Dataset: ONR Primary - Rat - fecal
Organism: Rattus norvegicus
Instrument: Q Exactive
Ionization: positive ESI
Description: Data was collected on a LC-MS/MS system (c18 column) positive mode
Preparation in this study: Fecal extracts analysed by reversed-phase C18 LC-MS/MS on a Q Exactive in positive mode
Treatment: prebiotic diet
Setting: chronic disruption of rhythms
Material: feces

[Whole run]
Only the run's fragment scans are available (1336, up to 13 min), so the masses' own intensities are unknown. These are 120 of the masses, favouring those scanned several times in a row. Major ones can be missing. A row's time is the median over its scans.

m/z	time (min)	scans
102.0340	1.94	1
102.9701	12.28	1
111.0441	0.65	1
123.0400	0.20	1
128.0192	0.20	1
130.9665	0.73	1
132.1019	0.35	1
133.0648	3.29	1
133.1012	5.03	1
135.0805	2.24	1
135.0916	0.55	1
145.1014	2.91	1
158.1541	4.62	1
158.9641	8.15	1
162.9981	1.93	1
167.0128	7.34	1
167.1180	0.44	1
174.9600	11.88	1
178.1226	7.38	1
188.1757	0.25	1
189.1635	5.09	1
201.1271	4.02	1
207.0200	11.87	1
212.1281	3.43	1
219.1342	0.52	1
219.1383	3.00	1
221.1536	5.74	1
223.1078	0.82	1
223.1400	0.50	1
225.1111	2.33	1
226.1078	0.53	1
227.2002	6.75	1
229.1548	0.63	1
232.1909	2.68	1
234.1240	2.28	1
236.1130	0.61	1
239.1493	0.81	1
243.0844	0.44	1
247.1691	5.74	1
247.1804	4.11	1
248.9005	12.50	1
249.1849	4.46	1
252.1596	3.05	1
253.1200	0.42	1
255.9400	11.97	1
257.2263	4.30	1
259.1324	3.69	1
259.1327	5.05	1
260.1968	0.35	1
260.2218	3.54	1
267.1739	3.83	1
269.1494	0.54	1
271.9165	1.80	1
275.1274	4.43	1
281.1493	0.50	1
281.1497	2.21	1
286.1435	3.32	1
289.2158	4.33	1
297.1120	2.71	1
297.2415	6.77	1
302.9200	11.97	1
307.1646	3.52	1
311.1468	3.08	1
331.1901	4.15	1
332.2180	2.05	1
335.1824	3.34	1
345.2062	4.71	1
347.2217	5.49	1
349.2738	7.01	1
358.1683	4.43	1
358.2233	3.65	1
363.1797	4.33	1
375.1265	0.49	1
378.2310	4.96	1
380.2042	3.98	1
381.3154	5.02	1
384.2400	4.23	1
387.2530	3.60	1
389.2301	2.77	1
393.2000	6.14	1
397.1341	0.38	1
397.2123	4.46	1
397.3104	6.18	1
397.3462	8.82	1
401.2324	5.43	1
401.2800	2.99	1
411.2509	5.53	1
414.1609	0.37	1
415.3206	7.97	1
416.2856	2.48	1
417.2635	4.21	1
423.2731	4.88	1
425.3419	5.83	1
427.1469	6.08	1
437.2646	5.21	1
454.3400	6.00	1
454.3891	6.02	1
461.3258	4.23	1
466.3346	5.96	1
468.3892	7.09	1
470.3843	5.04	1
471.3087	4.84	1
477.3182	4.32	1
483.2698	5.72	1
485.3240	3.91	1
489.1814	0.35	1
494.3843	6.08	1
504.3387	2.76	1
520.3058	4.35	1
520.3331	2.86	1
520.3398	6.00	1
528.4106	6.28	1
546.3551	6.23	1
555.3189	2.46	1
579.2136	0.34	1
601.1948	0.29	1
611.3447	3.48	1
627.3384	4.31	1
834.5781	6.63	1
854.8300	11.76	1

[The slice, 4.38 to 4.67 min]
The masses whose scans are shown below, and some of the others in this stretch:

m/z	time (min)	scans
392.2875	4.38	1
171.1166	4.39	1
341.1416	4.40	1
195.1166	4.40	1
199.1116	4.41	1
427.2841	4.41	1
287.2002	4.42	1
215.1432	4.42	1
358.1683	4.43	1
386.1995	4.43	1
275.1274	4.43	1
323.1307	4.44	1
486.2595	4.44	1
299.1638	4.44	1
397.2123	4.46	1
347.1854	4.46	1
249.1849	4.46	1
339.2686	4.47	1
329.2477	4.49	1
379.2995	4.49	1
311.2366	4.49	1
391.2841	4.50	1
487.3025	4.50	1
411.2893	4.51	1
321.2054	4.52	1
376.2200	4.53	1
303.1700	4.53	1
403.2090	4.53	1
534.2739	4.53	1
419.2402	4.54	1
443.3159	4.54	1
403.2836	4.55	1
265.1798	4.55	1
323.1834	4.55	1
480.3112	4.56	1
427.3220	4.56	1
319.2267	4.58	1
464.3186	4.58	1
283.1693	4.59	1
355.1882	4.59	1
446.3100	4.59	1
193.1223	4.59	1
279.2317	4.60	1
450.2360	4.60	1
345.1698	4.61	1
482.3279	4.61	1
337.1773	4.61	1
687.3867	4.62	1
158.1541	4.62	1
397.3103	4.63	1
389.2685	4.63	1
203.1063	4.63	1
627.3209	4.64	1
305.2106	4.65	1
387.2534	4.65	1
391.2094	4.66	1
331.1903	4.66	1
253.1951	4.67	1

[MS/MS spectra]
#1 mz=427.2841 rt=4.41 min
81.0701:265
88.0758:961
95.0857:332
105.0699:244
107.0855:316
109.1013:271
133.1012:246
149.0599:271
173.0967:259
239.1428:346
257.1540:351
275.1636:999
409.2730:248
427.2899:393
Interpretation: Ion formula C27H39O4+; adduct and structure open.
Fragment ions:
81.0701: C6H9+
95.0857: C7H11+
105.0699: C8H9+
107.0855: C8H11+
109.1013: C8H13+
133.1012: C10H13+
149.0599: C9H9O2+
173.0967: C12H13O+
239.1428: C17H19O+ (C10H20O3 lost)
257.1540: C17H21O2+ (C10H18O2 lost)
275.1636: C17H23O3+ (C10H16O lost)
409.2730: C27H37O3+ (H2O lost)
427.2899: C27H39O4+ (precursor)

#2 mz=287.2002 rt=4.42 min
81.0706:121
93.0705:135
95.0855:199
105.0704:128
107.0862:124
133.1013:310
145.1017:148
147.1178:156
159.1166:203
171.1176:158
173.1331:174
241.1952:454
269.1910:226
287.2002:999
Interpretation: Ion formula C19H27O2+; adduct and structure open.
Fragment ions:
81.0706: C6H9+
93.0705: C7H9+ (C12H18O2 lost)
95.0855: C7H11+ (C12H16O2 lost)
105.0704: C8H9+ (C11H18O2 lost)
107.0862: C8H11+ (C11H16O2 lost)
133.1013: C10H13+ (C9H14O2 lost)
145.1017: C11H13+ (C8H14O2 lost)
147.1178: C11H15+ (C8H12O2 lost)
159.1166: C12H15+ (C7H12O2 lost)
171.1176: C13H15+ (C6H12O2 lost)
173.1331: C13H17+ (C6H10O2 lost)
241.1952: C18H25+ (CH2O2 lost)
269.1910: C19H25O+ (H2O lost)
287.2002: C19H27O2+ (precursor)

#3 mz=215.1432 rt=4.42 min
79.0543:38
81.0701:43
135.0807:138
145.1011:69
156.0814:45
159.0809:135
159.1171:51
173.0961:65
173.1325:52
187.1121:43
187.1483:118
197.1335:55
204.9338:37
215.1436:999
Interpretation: Ion formula C15H19O+; adduct and structure open.
Fragment ions:
79.0543: C6H7+ (C9H12O lost)
81.0701: C6H9+ (C9H10O lost)
135.0807: C9H11O+ (C6H8 lost)
145.1011: C11H13+ (C4H6O lost)
159.0809: C11H11O+ (C4H8 lost)
159.1171: C12H15+ (C3H4O lost)
173.0961: C12H13O+ (C3H6 lost)
173.1325: C13H17+ (C2H2O lost)
187.1121: C13H15O+ (C2H4 lost)
187.1483: C14H19+ (CO lost)
197.1335: C15H17+ (H2O lost)
215.1436: C15H19O+ (precursor)

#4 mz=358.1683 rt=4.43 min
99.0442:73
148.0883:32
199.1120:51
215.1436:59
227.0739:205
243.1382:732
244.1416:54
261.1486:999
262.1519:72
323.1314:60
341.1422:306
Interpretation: Ion formula C17H28NO5S+; adduct and structure open.
Fragment ions:
99.0442: C5H7O2+
199.1120: C14H15O+
215.1436: C15H19O+
227.0739: C11H15O3S+ (C6H13NO2 lost)
243.1382: C16H19O2+
261.1486: C16H21O3+
323.1314: C17H23O4S+ (H2O + NH3 lost)
341.1422: C17H25O5S+ (NH3 lost)

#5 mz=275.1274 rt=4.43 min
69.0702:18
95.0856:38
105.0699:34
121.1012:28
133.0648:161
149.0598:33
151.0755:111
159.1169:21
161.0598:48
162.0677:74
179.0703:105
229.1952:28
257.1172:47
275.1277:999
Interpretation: Ion formula C16H19O4+; adduct and structure open.
Fragment ions:
69.0702: C5H9+
95.0856: C7H11+ (C9H8O4 lost)
105.0699: C8H9+ (C8H10O4 lost)
121.1012: C9H13+ (C7H6O4 lost)
133.0648: C9H9O+ (C7H10O3 lost)
149.0598: C9H9O2+ (C7H10O2 lost)
151.0755: C9H11O2+ (C7H8O2 lost)
159.1169: C12H15+ (C4H4O4 lost)
161.0598: C10H9O2+ (C6H10O2 lost)
162.0677: C10H10O2+•
179.0703: C10H11O3+ (C6H8O lost)
257.1172: C16H17O3+ (H2O lost)
275.1277: C16H19O4+ (precursor)

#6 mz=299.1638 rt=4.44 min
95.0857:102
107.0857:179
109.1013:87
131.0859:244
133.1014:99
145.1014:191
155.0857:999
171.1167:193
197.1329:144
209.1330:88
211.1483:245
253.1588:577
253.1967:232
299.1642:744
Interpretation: Ion formula C19H23O3+; adduct and structure open.
Fragment ions:
95.0857: C7H11+
107.0857: C8H11+ (C11H12O3 lost)
109.1013: C8H13+ (C11H10O3 lost)
131.0859: C10H11+ (C9H12O3 lost)
133.1014: C10H13+ (C9H10O3 lost)
145.1014: C11H13+ (C8H10O3 lost)
155.0857: C12H11+ (C7H12O3 lost)
171.1167: C13H15+ (C6H8O3 lost)
197.1329: C15H17+ (C4H6O3 lost)
209.1330: C16H17+ (C3H6O3 lost)
211.1483: C16H19+ (C3H4O3 lost)
253.1588: C18H21O+ (CH2O2 lost)
299.1642: C19H23O3+ (precursor)

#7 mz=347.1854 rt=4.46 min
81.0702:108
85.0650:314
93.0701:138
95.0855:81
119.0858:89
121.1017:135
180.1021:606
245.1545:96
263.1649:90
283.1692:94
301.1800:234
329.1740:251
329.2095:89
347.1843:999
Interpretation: Ion formula C20H27O5+; adduct and structure open.
Fragment ions:
81.0702: C6H9+
85.0650: C5H9O+
93.0701: C7H9+
95.0855: C7H11+
119.0858: C9H11+
121.1017: C9H13+
245.1545: C16H21O2+ (C4H6O3 lost)
263.1649: C16H23O3+ (C4H4O2 lost)
283.1692: C19H23O2+ (CH2O2 + H2O lost)
301.1800: C19H25O3+ (CH2O2 lost)
329.1740: C20H25O4+ (H2O lost)
347.1843: C20H27O5+ (precursor)

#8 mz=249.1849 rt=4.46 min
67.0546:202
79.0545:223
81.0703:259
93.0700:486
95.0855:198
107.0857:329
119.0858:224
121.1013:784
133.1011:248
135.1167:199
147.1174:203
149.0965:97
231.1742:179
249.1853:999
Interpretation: Ion formula C16H25O2+; adduct and structure open.
Fragment ions:
67.0546: C5H7+ (C11H18O2 lost)
79.0545: C6H7+ (C10H18O2 lost)
81.0703: C6H9+ (C10H16O2 lost)
93.0700: C7H9+ (C9H16O2 lost)
95.0855: C7H11+ (C9H14O2 lost)
107.0857: C8H11+ (C8H14O2 lost)
119.0858: C9H11+ (C7H14O2 lost)
121.1013: C9H13+ (C7H12O2 lost)
133.1011: C10H13+ (C6H12O2 lost)
135.1167: C10H15+ (C6H10O2 lost)
147.1174: C11H15+ (C5H10O2 lost)
149.0965: C10H13O+ (C6H12O lost)
231.1742: C16H23O+ (H2O lost)
249.1853: C16H25O2+ (precursor)

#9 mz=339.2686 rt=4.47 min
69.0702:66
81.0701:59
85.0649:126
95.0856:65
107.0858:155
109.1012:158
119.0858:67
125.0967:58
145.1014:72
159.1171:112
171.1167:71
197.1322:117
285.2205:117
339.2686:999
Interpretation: Ion formula C24H35O+; adduct and structure open.
Fragment ions:
69.0702: C5H9+
81.0701: C6H9+
85.0649: C5H9O+
95.0856: C7H11+
107.0858: C8H11+
109.1012: C8H13+
119.0858: C9H11+
125.0967: C8H13O+
145.1014: C11H13+ (C13H22O lost)
159.1171: C12H15+ (C12H20O lost)
171.1167: C13H15+ (C11H20O lost)
197.1322: C15H17+ (C9H18O lost)
285.2205: C20H29O+ (C4H6 lost)
339.2686: C24H35O+ (precursor)

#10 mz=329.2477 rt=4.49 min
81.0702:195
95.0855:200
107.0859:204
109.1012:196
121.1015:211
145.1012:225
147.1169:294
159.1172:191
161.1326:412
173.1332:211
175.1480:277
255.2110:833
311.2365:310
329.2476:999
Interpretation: Ion formula C22H33O2+; adduct and structure open. Class: Steroids and steroid derivatives.
Fragment ions:
81.0702: C6H9+
95.0855: C7H11+
107.0859: C8H11+
109.1012: C8H13+
121.1015: C9H13+
145.1012: C11H13+ (C11H20O2 lost)
147.1169: C11H15+ (C11H18O2 lost)
159.1172: C12H15+ (C10H18O2 lost)
161.1326: C12H17+ (C10H16O2 lost)
173.1332: C13H17+ (C9H16O2 lost)
175.1480: C13H19+ (C9H14O2 lost)
255.2110: C19H27+ (C3H6O2 lost)
311.2365: C22H31O+ (H2O lost)
329.2476: C22H33O2+ (precursor)

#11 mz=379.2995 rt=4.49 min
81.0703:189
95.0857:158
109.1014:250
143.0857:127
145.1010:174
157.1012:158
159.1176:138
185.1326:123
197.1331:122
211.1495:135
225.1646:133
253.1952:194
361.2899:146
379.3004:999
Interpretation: Ion formula C27H39O+; adduct and structure open. Class: Steroids and steroid derivatives.
Fragment ions:
81.0703: C6H9+
95.0857: C7H11+
109.1014: C8H13+
143.0857: C11H11+
145.1010: C11H13+
157.1012: C12H13+
159.1176: C12H15+
185.1326: C14H17+ (C13H22O lost)
197.1331: C15H17+ (C12H22O lost)
225.1646: C17H21+ (C10H18O lost)
253.1952: C19H25+ (C8H14O lost)
361.2899: C27H37+ (H2O lost)
379.3004: C27H39O+ (precursor)

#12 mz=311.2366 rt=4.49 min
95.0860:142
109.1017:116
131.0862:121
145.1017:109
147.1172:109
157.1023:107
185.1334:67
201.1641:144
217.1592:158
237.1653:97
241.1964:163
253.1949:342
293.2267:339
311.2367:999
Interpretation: Ion formula C22H31O+; adduct and structure open.
Fragment ions:
95.0860: C7H11+
109.1017: C8H13+
131.0862: C10H11+ (C12H20O lost)
145.1017: C11H13+ (C11H18O lost)
147.1172: C11H15+ (C11H16O lost)
157.1023: C12H13+ (C10H18O lost)
185.1334: C14H17+ (C8H14O lost)
201.1641: C15H21+ (C7H10O lost)
217.1592: C15H21O+ (C7H10 lost)
241.1964: C18H25+ (C4H6O lost)
253.1949: C19H25+ (C3H6O lost)
293.2267: C22H29+ (H2O lost)
311.2367: C22H31O+ (precursor)

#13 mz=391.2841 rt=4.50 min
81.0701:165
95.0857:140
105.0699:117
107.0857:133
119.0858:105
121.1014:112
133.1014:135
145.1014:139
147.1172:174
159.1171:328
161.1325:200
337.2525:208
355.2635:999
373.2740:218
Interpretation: Ion C24H39O4+, likely [M+H]+ of C24H38O4; structure open. Class: Steroids and steroid derivatives.
Fragment ions:
81.0701: C6H9+
95.0857: C7H11+
105.0699: C8H9+
107.0857: C8H11+
119.0858: C9H11+
121.1014: C9H13+
133.1014: C10H13+
145.1014: C11H13+
147.1172: C11H15+
159.1171: C12H15+
161.1325: C12H17+
337.2525: C24H33O+ (3 H2O lost)
355.2635: C24H35O2+ (2 H2O lost)
373.2740: C24H37O3+ (H2O lost)
Structure candidates for C24H38O4 [M+H]+, most likely first:
0.09 CC(CCC(=O)O)C1CCC2C3CC(=O)C4CC(O)CCC4(C)C3CCC12C
0.05 3beta,7beta-Dihydroxychol-5-en-24-oic Acid, CC(CCC(=O)O)C1CCC2C3C(O)C=C4CC(O)CCC4(C)C3CCC12C
0.86 none of these

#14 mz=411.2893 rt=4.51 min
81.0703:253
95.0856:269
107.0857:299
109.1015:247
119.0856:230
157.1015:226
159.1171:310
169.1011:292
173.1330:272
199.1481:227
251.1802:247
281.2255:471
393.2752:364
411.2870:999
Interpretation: Small ions: 173.1330 C13H17+, 169.1011 C13H13+, 159.1171 C12H15+, 157.1015 C12H13+, 119.0856 C9H11+, 109.1015 C8H13+, 107.0857 C8H11+, 95.0856 C7H11+, 81.0703 C6H9+.

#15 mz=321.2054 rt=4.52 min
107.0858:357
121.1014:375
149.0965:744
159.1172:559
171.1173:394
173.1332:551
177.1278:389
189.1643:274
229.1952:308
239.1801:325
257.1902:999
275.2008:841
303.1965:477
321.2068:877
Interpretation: Ion C19H29O4+, likely [M+H]+ of C19H28O4; structure open.
Fragment ions:
107.0858: C8H11+
121.1014: C9H13+
149.0965: C10H13O+ (C9H16O3 lost)
159.1172: C12H15+ (C7H14O4 lost)
171.1173: C13H15+ (C6H14O4 lost)
173.1332: C13H17+ (C6H12O4 lost)
177.1278: C12H17O+ (C7H12O3 lost)
189.1643: C14H21+ (C5H8O4 lost)
229.1952: C17H25+ (C2H4O4 lost)
239.1801: C18H23+
257.1902: C18H25O+ (CH2O2 + H2O lost)
275.2008: C18H27O2+ (CH2O2 lost)
303.1965: C19H27O3+ (H2O lost)
321.2068: C19H29O4+ (precursor)

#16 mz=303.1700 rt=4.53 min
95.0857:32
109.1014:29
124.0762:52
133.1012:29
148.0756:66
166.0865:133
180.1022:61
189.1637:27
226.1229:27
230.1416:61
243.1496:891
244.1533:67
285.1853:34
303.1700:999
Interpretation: Ion formula C17H23N2O3+; adduct and structure open. Class: Tetrapyrroles and derivatives.
Fragment ions:
124.0762: C7H10NO+ (C10H13NO2 lost)
148.0756: C9H10NO+ (C8H13NO2 lost)
166.0865: C9H12NO2+ (C8H11NO lost)
180.1022: C10H14NO2+ (C7H9NO lost)
243.1496: C15H19N2O+ (C2H4O2 lost)
303.1700: C17H23N2O3+ (precursor)

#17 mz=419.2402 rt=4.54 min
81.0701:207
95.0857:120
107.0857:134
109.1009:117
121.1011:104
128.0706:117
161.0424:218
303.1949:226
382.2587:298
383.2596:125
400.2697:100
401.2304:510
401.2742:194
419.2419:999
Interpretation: Tentative composition C22H36NaO6+.
Fragment ions:
81.0701: C6H9+
95.0857: C7H11+
107.0857: C8H11+
109.1009: C8H13+
121.1011: C9H13+
161.0424: C4H10NaO5+
303.1949: C19H27O3+
401.2304: C22H34NaO5+ (H2O lost)
419.2419: C22H36NaO6+ (precursor)

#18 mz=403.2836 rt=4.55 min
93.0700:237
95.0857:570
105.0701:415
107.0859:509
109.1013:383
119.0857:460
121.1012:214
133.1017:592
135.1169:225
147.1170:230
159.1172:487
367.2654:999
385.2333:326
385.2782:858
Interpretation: Small ions: 159.1172 C12H15+, 147.1170 C11H15+, 135.1169 C10H15+, 133.1017 C10H13+, 121.1012 C9H13+, 119.0857 C9H11+, 109.1013 C8H13+, 107.0859 C8H11+, 105.0701 C8H9+, 95.0857 C7H11+, 93.0700 C7H9+.

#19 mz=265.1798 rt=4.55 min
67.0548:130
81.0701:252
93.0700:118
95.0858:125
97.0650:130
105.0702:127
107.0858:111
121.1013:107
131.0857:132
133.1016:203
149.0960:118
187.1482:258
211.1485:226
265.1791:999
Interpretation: Ion formula C16H25O3+; adduct and structure open.
Fragment ions:
67.0548: C5H7+ (C11H18O3 lost)
81.0701: C6H9+ (C10H16O3 lost)
93.0700: C7H9+ (C9H16O3 lost)
95.0858: C7H11+ (C9H14O3 lost)
97.0650: C6H9O+ (C10H16O2 lost)
105.0702: C8H9+ (C8H16O3 lost)
107.0858: C8H11+ (C8H14O3 lost)
121.1013: C9H13+ (C7H12O3 lost)
131.0857: C10H11+ (C6H14O3 lost)
133.1016: C10H13+ (C6H12O3 lost)
149.0960: C10H13O+ (C6H12O2 lost)
187.1482: C14H19+ (C2H6O3 lost)
211.1485: C16H19+ (3 H2O lost)
265.1791: C16H25O3+ (precursor)

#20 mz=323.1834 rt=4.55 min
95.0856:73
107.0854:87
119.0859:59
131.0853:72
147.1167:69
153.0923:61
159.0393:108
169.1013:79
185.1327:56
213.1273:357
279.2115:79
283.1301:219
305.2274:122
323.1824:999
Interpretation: Small ions: 169.1013 C13H13+, 147.1167 C11H15+, 131.0853 C10H11+, 119.0859 C9H11+, 107.0854 C8H11+, 95.0856 C7H11+.

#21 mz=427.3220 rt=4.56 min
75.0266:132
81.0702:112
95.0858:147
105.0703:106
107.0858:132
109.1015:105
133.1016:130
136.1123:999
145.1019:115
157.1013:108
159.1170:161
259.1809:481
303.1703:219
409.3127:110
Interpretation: Precursor loses H2O to 409.3127. Small ions: 159.1170 C12H15+, 157.1013 C12H13+, 145.1019 C11H13+, 136.1123 C9H14N+, 133.1016 C10H13+, 109.1015 C8H13+, 107.0858 C8H11+, 105.0703 C8H9+, 95.0858 C7H11+, 81.0702 C6H9+.

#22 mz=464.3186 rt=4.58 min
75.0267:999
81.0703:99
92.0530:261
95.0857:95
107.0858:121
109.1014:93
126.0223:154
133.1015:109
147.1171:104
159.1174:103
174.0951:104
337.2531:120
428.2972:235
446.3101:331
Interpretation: [M+H-H2O]+ of C27H47NO4S; best candidate, uncertain: CSCCNC(=O)CCC(C)C1CCC2C3C(O)CC4CC(O)CCC4(C)C3CC(O)C12C. Class: Steroids and steroid derivatives.
Fragment ions:
75.0267: C3H7S+
81.0703: C6H9+
92.0530: C3H10NS+
95.0857: C7H11+
107.0858: C8H11+
109.1014: C8H13+
126.0223: C2H8NO3S+
133.1015: C10H13+
147.1171: C11H15+
159.1174: C12H15+
174.0951: C8H16NOS+
337.2531: C24H33O+
428.2972: C27H42NOS+ (2 H2O lost)
446.3101: C27H44NO2S+ (H2O lost)
Structure candidates for C27H47NO4S [M+H-H2O]+, most likely first:
0.57 CSCCNC(=O)CCC(C)C1CCC2C3C(O)CC4CC(O)CCC4(C)C3CC(O)C12C
0.09 CSCCNC(=O)CCC(C)C1CCC2C3C(O)C(O)C4CC(O)CCC4(C)C3CCC12C
0.34 none of these

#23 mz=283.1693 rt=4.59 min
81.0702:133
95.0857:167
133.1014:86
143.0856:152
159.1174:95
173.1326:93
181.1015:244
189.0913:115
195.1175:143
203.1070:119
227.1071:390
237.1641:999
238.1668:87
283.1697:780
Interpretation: Ion formula C19H23O2+; adduct and structure open.
Fragment ions:
81.0702: C6H9+
95.0857: C7H11+ (C12H12O2 lost)
133.1014: C10H13+ (C9H10O2 lost)
143.0856: C11H11+ (C8H12O2 lost)
159.1174: C12H15+ (C7H8O2 lost)
173.1326: C13H17+ (C6H6O2 lost)
181.1015: C14H13+ (C5H10O2 lost)
189.0913: C12H13O2+ (C7H10 lost)
195.1175: C15H15+ (C4H8O2 lost)
203.1070: C13H15O2+ (C6H8 lost)
227.1071: C15H15O2+ (C4H8 lost)
237.1641: C18H21+ (CH2O2 lost)
283.1697: C19H23O2+ (precursor)

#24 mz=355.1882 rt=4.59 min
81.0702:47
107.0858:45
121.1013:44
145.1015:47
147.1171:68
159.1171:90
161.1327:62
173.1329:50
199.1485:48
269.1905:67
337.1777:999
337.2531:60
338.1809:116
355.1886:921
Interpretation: Ion C20H28NaO4+, likely [M+Na]+ of C20H28O4; structure open. Class: Prenol lipids.
Fragment ions:
81.0702: C6H9+
107.0858: C8H11+
121.1013: C9H13+
145.1015: C11H13+
147.1171: C11H15+
159.1171: C12H15+ (C8H13NaO4 lost)
161.1327: C12H17+ (C8H11NaO4 lost)
173.1329: C13H17+ (C7H11NaO4 lost)
199.1485: C15H19+ (C5H9NaO4 lost)
269.1905: C19H25O+ (CH3NaO3 lost)
337.1777: C20H26NaO3+ (H2O lost)
355.1886: C20H28NaO4+ (precursor)

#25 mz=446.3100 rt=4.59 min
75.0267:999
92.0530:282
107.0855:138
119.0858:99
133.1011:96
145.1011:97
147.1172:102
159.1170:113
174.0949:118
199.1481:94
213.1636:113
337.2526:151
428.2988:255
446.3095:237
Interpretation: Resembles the [M+H-2H2O]+ spectrum of Met-bMCA (CSCCC(NC(=O)CCC(C)C1CCC2C3C(O)C(O)C4CC(O)CCC4(C)C3CCC12C)C(=O)O, m/z 504.3142); the precursor differs by -C2H2O2. Ion formula C27H44NO2S+. The scaffold is a hypothesis.
Fragment ions:
75.0267: C3H7S+
92.0530: C3H10NS+
107.0855: C8H11+
119.0858: C9H11+
133.1011: C10H13+
145.1011: C11H13+
147.1172: C11H15+
159.1170: C12H15+
174.0949: C8H16NOS+
199.1481: C15H19+
213.1636: C16H21+
337.2526: C24H33O+
428.2988: C27H42NOS+ (H2O lost)
446.3095: C27H44NO2S+ (precursor)

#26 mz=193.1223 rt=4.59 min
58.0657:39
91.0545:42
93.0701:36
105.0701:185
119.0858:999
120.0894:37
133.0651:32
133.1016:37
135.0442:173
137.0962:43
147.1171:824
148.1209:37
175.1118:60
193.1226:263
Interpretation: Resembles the [M+H-H2O]+ spectrum of Methyl jasmonate (CCC=CCC1C(=O)CCC1CC(=O)OC, m/z 207.1380); the precursor differs by -CH2. Ion formula C12H17O2+. The formula is firmer than the structure.
Fragment ions:
91.0545: C7H7+ (C5H10O2 lost)
93.0701: C7H9+ (C5H8O2 lost)
105.0701: C8H9+ (C4H8O2 lost)
119.0858: C9H11+ (C3H6O2 lost)
133.0651: C9H9O+ (C3H8O lost)
133.1016: C10H13+ (C2H4O2 lost)
147.1171: C11H15+ (CH2O2 lost)
175.1118: C12H15O+ (H2O lost)
193.1226: C12H17O2+ (precursor)

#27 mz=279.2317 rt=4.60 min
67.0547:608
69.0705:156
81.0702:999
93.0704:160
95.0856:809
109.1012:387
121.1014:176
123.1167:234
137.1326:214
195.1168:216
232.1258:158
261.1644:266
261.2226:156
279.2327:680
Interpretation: Ion formula C18H31O2+; adduct and structure open. Class: Fatty Acyls.
Fragment ions:
67.0547: C5H7+
69.0705: C5H9+
81.0702: C6H9+ (C12H22O2 lost)
93.0704: C7H9+ (C11H22O2 lost)
95.0856: C7H11+ (C11H20O2 lost)
109.1012: C8H13+ (C10H18O2 lost)
121.1014: C9H13+ (C9H18O2 lost)
123.1167: C9H15+ (C9H16O2 lost)
137.1326: C10H17+ (C8H14O2 lost)
261.2226: C18H29O+ (H2O lost)
279.2327: C18H31O2+ (precursor)

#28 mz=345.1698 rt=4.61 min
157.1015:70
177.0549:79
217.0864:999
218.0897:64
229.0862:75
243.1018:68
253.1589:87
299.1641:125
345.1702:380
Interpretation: Ion formula C20H25O5+; adduct and structure open. Class: Prenol lipids.
Fragment ions:
157.1015: C12H13+ (C8H12O5 lost)
177.0549: C10H9O3+ (C10H16O2 lost)
217.0864: C13H13O3+ (C7H12O2 lost)
229.0862: C14H13O3+ (C6H12O2 lost)
243.1018: C15H15O3+ (C5H10O2 lost)
253.1589: C18H21O+ (C2H4O4 lost)
299.1641: C19H23O3+ (CH2O2 lost)
345.1702: C20H25O5+ (precursor)

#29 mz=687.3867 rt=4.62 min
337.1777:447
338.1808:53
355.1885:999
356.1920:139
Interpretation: Elutes with scan 24, and the two masses fit one molecule, C20H28O4, as [M+Na]+ there and [2M+Na]+ here. That would make the ion C40H56NaO8+.
Fragment ions:
337.1777: C20H26NaO3+
355.1885: C20H28NaO4+

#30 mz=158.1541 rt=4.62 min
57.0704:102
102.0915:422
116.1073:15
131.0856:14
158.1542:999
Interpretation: Ion C9H20NO+, likely [M+H]+ of C9H19NO; structure open.
Fragment ions:
57.0704: C4H9+ (C5H11NO lost)
102.0915: C5H12NO+ (C4H8 lost)
158.1542: C9H20NO+ (precursor)

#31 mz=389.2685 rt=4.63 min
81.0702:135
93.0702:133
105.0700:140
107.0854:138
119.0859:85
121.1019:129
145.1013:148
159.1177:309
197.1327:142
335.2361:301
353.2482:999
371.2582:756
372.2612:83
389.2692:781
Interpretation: Ion formula C24H37O4+; adduct and structure open. Class: Steroids and steroid derivatives.
Fragment ions:
81.0702: C6H9+
93.0702: C7H9+
105.0700: C8H9+
107.0854: C8H11+
119.0859: C9H11+
121.1019: C9H13+
145.1013: C11H13+
159.1177: C12H15+
197.1327: C15H17+ (C9H20O4 lost)
335.2361: C24H31O+ (3 H2O lost)
353.2482: C24H33O2+ (2 H2O lost)
371.2582: C24H35O3+ (H2O lost)
389.2692: C24H37O4+ (precursor)

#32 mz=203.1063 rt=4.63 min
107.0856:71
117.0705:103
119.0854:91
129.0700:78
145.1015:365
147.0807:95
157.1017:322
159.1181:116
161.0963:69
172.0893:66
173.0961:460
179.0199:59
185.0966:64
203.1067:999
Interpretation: Ion formula C13H15O2+; adduct and structure open.
Fragment ions:
107.0856: C8H11+ (C5H4O2 lost)
117.0705: C9H9+ (C4H6O2 lost)
119.0854: C9H11+ (C4H4O2 lost)
129.0700: C10H9+ (C3H6O2 lost)
145.1015: C11H13+ (C2H2O2 lost)
147.0807: C10H11O+ (C3H4O lost)
157.1017: C12H13+ (CH2O2 lost)
161.0963: C11H13O+ (C2H2O lost)
172.0893: C12H12O+•
173.0961: C12H13O+ (CH2O lost)
185.0966: C13H13O+ (H2O lost)
203.1067: C13H15O2+ (precursor)

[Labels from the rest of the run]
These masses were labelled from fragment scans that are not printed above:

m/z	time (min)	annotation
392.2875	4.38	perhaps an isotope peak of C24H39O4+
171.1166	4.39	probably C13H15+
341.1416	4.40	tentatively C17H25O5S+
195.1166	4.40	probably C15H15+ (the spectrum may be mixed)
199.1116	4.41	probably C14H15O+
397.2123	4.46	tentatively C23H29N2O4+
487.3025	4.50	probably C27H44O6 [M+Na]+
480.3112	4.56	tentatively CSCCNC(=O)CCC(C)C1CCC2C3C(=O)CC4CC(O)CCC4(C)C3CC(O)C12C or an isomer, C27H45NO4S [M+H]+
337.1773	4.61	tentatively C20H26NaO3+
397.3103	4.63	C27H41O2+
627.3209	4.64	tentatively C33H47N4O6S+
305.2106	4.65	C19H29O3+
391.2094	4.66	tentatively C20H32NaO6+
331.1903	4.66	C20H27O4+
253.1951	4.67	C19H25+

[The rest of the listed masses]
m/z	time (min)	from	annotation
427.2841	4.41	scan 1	C27H39O4+
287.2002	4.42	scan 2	C19H27O2+
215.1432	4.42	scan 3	C15H19O+
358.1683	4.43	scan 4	C17H28NO5S+
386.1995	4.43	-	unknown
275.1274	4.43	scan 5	C16H19O4+
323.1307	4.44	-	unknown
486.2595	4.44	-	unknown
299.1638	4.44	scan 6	C19H23O3+
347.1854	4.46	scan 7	C20H27O5+
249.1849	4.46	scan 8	C16H25O2+
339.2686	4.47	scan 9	C24H35O+
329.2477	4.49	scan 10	C22H33O2+
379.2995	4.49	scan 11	C27H39O+
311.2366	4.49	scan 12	C22H31O+
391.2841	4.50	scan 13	probably C24H38O4 [M+H]+
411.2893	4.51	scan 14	unknown
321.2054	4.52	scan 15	probably C19H28O4 [M+H]+
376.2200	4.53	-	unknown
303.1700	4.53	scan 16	C17H23N2O3+
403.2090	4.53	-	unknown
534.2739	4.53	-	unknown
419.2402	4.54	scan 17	tentatively C22H36NaO6+
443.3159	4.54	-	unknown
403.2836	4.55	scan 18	unknown
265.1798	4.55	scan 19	C16H25O3+
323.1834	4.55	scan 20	unknown
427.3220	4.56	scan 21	unknown
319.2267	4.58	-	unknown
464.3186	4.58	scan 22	tentatively CSCCNC(=O)CCC(C)C1CCC2C3C(O)CC4CC(O)CCC4(C)C3CC(O)C12C, C27H47NO4S [M+H-H2O]+
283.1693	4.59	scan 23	C19H23O2+
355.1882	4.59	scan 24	probably C20H28O4 [M+Na]+
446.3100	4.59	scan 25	C27H44NO2S+
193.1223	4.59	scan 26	C12H17O2+
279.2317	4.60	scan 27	C18H31O2+
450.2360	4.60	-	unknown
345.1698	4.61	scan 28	C20H25O5+
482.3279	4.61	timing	probably [M+H]+ of the molecule that gives 464.3186 (C27H47NO4S)
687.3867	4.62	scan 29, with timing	probably [2M+Na]+ of the molecule that gives 355.1882 (C20H28O4)
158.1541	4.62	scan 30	probably C9H19NO [M+H]+
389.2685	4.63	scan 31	C24H37O4+
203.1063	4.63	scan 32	C13H15O2+
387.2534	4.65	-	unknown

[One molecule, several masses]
- At 4.58 min, 2 masses probably come from one molecule, tentatively CSCCNC(=O)CCC(C)C1CCC2C3C(O)CC4CC(O)CCC4(C)C3CC(O)C12C (C27H47NO4S): 464.3186 [M+H-H2O]+ and 482.3279 [M+H]+.
- At 4.59 min, 2 masses probably come from one molecule, C20H28O4: 355.1882 [M+Na]+ and 687.3867 [2M+Na]+.